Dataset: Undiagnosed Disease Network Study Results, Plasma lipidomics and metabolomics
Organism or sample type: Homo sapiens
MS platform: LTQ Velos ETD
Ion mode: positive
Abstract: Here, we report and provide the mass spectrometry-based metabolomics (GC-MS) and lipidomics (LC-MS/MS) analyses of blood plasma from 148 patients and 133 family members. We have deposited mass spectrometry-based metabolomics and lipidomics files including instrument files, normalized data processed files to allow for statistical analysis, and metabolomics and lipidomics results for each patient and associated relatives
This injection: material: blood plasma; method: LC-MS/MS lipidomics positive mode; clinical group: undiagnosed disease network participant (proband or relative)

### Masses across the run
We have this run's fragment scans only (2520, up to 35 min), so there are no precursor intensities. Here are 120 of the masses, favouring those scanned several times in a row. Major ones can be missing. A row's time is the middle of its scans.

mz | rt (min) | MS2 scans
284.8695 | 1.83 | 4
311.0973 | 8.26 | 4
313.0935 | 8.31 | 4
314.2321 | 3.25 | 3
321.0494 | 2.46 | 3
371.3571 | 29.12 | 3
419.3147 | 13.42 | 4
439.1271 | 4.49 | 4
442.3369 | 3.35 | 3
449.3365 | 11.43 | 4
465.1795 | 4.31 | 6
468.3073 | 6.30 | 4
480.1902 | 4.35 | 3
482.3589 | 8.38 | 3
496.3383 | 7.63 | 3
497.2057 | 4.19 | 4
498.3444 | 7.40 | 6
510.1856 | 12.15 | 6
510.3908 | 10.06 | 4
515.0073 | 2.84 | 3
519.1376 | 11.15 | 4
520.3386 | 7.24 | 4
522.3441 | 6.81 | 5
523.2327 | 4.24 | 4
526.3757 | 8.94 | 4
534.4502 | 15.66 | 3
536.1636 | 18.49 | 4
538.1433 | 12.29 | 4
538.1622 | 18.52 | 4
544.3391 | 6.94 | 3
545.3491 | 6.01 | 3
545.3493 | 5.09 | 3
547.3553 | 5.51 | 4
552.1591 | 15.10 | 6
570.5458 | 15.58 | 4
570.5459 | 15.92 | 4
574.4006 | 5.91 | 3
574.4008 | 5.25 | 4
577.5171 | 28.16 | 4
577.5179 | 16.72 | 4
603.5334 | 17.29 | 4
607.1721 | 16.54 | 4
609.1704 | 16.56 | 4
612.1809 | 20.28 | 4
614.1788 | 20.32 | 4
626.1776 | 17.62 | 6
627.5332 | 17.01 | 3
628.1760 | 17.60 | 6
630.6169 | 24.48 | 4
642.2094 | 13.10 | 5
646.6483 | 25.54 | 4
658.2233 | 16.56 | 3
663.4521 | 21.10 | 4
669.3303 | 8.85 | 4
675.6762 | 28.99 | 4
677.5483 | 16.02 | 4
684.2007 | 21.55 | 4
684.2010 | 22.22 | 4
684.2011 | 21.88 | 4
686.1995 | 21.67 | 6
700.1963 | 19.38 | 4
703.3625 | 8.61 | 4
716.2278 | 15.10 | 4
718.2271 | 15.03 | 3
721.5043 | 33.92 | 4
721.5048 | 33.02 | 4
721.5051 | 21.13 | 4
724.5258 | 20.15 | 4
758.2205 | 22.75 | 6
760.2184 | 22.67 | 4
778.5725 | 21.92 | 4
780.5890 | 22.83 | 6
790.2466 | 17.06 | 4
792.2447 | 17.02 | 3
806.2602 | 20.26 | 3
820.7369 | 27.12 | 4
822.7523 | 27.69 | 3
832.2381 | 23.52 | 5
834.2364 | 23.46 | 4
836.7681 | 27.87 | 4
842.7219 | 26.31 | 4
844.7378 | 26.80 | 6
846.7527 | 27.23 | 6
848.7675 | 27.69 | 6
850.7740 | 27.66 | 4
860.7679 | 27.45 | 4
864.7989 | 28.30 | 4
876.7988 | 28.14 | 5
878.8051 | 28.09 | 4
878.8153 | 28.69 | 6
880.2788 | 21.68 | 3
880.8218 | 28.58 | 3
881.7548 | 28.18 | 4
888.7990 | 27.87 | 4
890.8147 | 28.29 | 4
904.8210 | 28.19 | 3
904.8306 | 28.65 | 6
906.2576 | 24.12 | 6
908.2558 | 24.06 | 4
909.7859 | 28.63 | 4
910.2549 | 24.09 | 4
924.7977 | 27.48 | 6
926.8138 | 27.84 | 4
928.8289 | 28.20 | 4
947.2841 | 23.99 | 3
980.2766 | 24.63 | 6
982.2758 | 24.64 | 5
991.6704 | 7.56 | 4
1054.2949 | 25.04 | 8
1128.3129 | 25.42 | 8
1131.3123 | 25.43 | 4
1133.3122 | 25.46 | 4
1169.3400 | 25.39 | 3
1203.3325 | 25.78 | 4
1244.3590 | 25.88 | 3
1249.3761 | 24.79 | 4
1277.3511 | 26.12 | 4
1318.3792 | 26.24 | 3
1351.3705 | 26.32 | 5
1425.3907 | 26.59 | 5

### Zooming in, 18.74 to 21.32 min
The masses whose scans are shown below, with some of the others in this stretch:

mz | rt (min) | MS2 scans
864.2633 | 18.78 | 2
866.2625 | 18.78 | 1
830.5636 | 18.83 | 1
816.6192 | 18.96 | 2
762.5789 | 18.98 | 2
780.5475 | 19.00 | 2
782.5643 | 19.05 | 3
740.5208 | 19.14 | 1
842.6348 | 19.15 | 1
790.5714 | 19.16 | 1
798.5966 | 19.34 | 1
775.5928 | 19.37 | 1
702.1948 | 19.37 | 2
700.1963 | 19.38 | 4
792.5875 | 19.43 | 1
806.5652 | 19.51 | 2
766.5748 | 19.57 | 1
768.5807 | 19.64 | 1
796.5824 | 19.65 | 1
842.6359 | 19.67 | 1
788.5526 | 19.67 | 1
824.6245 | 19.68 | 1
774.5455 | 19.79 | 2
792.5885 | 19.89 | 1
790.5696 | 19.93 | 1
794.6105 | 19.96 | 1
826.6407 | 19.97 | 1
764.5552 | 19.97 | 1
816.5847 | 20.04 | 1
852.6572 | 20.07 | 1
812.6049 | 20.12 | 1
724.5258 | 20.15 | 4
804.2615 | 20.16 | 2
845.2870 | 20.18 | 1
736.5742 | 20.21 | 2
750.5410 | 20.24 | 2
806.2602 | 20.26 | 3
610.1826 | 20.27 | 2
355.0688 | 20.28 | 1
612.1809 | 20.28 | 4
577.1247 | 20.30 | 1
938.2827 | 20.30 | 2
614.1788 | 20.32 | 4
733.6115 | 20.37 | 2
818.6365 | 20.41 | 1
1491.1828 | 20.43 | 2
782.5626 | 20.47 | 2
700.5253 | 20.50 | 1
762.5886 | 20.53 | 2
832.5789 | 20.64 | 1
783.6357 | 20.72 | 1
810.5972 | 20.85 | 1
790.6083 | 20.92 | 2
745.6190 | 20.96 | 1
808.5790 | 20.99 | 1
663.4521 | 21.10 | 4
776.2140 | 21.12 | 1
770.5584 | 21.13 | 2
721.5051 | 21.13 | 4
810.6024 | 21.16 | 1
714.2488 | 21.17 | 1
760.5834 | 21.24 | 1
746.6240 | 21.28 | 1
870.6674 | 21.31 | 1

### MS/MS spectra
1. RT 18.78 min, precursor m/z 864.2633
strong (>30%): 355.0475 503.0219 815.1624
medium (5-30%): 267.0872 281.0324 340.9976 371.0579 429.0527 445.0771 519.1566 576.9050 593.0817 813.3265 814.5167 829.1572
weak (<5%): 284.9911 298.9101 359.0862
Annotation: Reads as siloxane background ion. A better scan would help confirm this. Confidence 0.93.

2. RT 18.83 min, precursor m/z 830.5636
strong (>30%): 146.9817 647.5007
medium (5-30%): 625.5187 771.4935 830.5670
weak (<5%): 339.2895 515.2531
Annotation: Precursor loses C3H9N to 771.4935. Likely formula C46H82NO8P ([M+Na]+, ion C46H82NNaO8P+). Confidence 0.78. Likely class: Glycerophospholipids.

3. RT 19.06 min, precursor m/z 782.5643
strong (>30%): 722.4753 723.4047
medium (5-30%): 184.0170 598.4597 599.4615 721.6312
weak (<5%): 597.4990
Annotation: Ion formula probably C44H81NO8P+. A better scan would help confirm this. Much of the strong signal is not assigned to this ion.

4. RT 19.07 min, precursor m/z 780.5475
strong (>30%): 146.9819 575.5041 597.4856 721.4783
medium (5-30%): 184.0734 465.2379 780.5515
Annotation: Likely formula C42H80NO8P ([M+Na]+, ion C42H80NNaO8P+). Confidence 0.83.

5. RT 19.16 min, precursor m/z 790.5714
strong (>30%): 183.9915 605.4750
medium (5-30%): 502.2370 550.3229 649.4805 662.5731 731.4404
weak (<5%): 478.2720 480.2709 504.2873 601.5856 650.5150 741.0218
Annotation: Ion formula probably C46H81NO7P+. A better scan would help confirm this.

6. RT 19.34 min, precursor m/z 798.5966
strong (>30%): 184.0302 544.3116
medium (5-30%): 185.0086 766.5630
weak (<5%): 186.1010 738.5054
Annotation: Ion formula probably C45H85NO8P+. A better scan would help confirm this.

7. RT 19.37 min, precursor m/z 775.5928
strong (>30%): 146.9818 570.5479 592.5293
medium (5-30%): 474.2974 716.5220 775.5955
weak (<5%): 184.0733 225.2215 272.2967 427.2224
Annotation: Precursor loses C3H9N to 716.5220. Ion formula probably C42H84N2O8P+. Confidence 0.79. Likely class: Glycerophospholipids. A better scan would help confirm this.

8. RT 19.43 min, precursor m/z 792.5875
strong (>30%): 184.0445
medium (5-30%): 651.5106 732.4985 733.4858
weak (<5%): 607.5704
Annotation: Ion formula probably C46H83NO7P+.

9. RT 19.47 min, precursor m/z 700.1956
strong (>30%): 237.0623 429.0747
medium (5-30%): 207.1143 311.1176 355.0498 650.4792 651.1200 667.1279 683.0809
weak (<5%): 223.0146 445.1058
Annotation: Reads as siloxane background ion. A better scan would help confirm this. Confidence 0.93.

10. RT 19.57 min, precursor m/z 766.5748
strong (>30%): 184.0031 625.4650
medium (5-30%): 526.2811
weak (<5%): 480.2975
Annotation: Ion formula probably C44H81NO7P+. A better scan would help confirm this. Confidence 0.80.

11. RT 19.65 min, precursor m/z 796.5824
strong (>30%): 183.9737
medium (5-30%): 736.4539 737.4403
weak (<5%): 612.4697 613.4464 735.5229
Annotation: Ion formula probably C45H83NO8P+. A better scan would help confirm this. Much of the strong signal is not assigned to this ion.

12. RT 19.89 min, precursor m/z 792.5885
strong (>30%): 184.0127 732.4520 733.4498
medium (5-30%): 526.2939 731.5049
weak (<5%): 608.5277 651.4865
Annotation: Ion formula probably C46H83NO7P+. Much of the strong signal is not assigned to this ion.

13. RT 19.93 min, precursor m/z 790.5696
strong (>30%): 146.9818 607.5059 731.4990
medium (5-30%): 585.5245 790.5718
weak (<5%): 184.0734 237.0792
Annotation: Precursor loses C3H9N to 731.4990. Likely formula C44H82NO7P ([M+Na]+, ion C44H82NNaO7P+). Confidence 0.75.

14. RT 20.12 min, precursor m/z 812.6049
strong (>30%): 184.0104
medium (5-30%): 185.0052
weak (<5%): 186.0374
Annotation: Ion formula probably C46H85NO8P+. The selected precursor is its M+2 isotope peak.

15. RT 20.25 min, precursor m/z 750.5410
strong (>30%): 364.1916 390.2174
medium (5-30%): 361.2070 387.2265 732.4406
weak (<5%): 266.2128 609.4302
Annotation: Ion formula probably C43H77NO7P+. Confidence 0.79. Likely class: Glycerophospholipids. A better scan would help confirm this.

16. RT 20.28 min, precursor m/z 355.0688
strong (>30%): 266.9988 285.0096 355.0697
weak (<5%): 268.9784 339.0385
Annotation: Reads as siloxane background ion. Confidence 0.95.

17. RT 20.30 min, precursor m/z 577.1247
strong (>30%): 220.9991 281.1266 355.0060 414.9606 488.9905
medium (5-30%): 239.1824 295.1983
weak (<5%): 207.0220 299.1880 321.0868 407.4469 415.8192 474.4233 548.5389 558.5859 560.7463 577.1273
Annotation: Reads as siloxane background ion. A better scan would help confirm this. Confidence 0.93.

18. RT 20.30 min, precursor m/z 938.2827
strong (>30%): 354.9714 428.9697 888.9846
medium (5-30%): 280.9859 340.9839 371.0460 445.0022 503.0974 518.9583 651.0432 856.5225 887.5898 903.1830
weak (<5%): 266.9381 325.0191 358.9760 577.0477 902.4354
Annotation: Reads as siloxane background ion. A better scan would help confirm this. Confidence 0.93.

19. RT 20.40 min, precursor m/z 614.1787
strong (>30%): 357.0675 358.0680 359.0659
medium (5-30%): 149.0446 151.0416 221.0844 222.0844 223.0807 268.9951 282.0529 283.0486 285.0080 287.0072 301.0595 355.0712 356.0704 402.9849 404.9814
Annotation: Fragments with one fitting formula: 149.0446 C5H9O5+. No confident formula. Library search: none.

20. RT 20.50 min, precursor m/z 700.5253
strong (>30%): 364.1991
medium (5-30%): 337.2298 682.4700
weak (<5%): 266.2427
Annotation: Ion formula probably C39H75NO7P+.

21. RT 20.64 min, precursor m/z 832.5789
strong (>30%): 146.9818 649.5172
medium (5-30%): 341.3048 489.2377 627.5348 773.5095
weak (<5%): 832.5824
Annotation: A weak lead: PC 38:4, C46H84NO8P, [M+Na]+. Confidence 0.50.

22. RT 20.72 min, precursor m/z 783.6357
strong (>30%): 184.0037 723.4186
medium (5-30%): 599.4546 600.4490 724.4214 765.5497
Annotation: Ion formula probably C45H88N2O6P+. A better scan would help confirm this.

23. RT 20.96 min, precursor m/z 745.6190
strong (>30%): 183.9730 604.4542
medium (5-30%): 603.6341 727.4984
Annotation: Ion formula C42H86N2O6P+; adduct and structure open. A better scan would help confirm this.

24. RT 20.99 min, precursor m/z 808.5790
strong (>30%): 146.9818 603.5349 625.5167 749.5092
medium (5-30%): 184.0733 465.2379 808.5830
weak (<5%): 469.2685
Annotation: Precursor loses C3H9N to 749.5092. Likely formula C44H84NO8P ([M+Na]+, ion C44H84NNaO8P+). Confidence 0.70.

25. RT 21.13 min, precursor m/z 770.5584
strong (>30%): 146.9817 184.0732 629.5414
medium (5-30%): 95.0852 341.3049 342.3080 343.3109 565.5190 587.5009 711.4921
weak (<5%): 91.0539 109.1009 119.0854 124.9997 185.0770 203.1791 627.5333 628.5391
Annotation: Precursor loses C2H8NO4P to 629.5414. Fragments with one fitting formula: 95.0852 C7H11+. No confident formula. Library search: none.

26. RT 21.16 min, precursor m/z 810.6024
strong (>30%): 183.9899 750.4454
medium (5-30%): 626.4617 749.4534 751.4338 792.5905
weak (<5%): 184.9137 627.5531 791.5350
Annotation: Ion formula probably C46H85NO8P+. A better scan would help confirm this. Much of the strong signal is not assigned to this ion.

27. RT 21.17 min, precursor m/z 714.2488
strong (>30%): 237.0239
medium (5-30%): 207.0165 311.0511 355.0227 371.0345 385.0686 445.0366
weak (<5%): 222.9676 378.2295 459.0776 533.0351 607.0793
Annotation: Ranked ion formulas (unconfirmed): C34H40N3O14+, score 0.11. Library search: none.

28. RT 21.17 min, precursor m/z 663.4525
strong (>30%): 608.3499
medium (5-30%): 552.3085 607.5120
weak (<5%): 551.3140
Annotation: Ion formula C42H64O4P+; adduct and structure open. A better scan would help confirm this. Much of the strong signal is not assigned to this ion.

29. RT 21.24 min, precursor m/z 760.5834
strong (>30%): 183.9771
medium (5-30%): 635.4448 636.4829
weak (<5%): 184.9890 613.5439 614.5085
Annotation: Ion formula probably C42H83NO8P+. Confidence 0.66.

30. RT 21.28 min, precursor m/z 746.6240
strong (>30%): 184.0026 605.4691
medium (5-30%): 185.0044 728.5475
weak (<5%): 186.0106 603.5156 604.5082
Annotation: Ion formula probably C42H86N2O6P+. The selected precursor is its M+1 isotope peak.

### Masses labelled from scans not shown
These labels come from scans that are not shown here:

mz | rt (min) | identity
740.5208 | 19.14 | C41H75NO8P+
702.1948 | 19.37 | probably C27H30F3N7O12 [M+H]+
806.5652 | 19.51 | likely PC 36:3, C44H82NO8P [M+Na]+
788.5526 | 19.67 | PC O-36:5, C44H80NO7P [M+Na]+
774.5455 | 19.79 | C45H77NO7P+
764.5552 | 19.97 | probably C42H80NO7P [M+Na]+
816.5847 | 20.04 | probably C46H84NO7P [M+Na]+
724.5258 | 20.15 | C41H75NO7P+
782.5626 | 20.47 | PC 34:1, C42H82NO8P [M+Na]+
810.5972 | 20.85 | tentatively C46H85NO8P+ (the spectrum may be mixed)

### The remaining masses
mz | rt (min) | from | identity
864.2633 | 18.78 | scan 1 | probably a siloxane background ion
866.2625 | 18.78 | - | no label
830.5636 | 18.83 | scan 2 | probably C46H82NO8P [M+Na]+
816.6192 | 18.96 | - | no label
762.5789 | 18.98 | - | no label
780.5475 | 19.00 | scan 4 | probably C42H80NO8P [M+Na]+
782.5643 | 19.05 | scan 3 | tentatively C44H81NO8P+ (the spectrum may be mixed)
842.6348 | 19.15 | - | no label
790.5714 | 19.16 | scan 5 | tentatively C46H81NO7P+
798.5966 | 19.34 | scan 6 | tentatively C45H85NO8P+
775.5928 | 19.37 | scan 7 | tentatively C42H84N2O8P+
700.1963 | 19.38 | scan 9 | probably a siloxane background ion
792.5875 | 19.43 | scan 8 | tentatively C46H83NO7P+
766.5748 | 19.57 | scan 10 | tentatively C44H81NO7P+
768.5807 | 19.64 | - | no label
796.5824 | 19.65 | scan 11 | tentatively C45H83NO8P+ (the spectrum may be mixed)
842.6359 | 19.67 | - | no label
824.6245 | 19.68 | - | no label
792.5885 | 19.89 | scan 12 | tentatively C46H83NO7P+ (the spectrum may be mixed)
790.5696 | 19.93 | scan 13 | probably C44H82NO7P [M+Na]+
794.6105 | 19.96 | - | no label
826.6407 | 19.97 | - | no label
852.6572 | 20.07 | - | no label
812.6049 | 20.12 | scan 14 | perhaps an isotope peak of C46H85NO8P+
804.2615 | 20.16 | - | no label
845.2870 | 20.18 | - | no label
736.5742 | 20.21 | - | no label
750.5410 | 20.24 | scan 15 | tentatively C43H77NO7P+
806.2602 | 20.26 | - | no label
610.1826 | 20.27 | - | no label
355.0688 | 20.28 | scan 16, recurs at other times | probably a siloxane background ion (perhaps background, or a peak's tail)
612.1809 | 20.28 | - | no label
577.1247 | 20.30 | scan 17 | probably a siloxane background ion
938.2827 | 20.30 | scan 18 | probably a siloxane background ion
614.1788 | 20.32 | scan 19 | no label
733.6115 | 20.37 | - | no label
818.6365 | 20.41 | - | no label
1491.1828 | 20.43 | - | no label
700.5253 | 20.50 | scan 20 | tentatively C39H75NO7P+
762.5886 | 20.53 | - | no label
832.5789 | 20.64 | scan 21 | tentatively PC 38:4, C46H84NO8P [M+Na]+
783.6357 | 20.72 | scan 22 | tentatively C45H88N2O6P+
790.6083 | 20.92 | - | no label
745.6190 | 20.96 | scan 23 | probably C42H86N2O6P+
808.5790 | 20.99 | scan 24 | probably C44H84NO8P [M+Na]+
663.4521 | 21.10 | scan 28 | probably C42H64O4P+ (the spectrum may be mixed)
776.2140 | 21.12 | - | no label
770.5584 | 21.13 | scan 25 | no label
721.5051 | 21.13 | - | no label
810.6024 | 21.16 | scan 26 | tentatively C46H85NO8P+ (the spectrum may be mixed)
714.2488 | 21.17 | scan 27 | no label
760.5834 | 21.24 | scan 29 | tentatively C42H83NO8P+
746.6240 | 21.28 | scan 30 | perhaps an isotope peak of C42H86N2O6P+
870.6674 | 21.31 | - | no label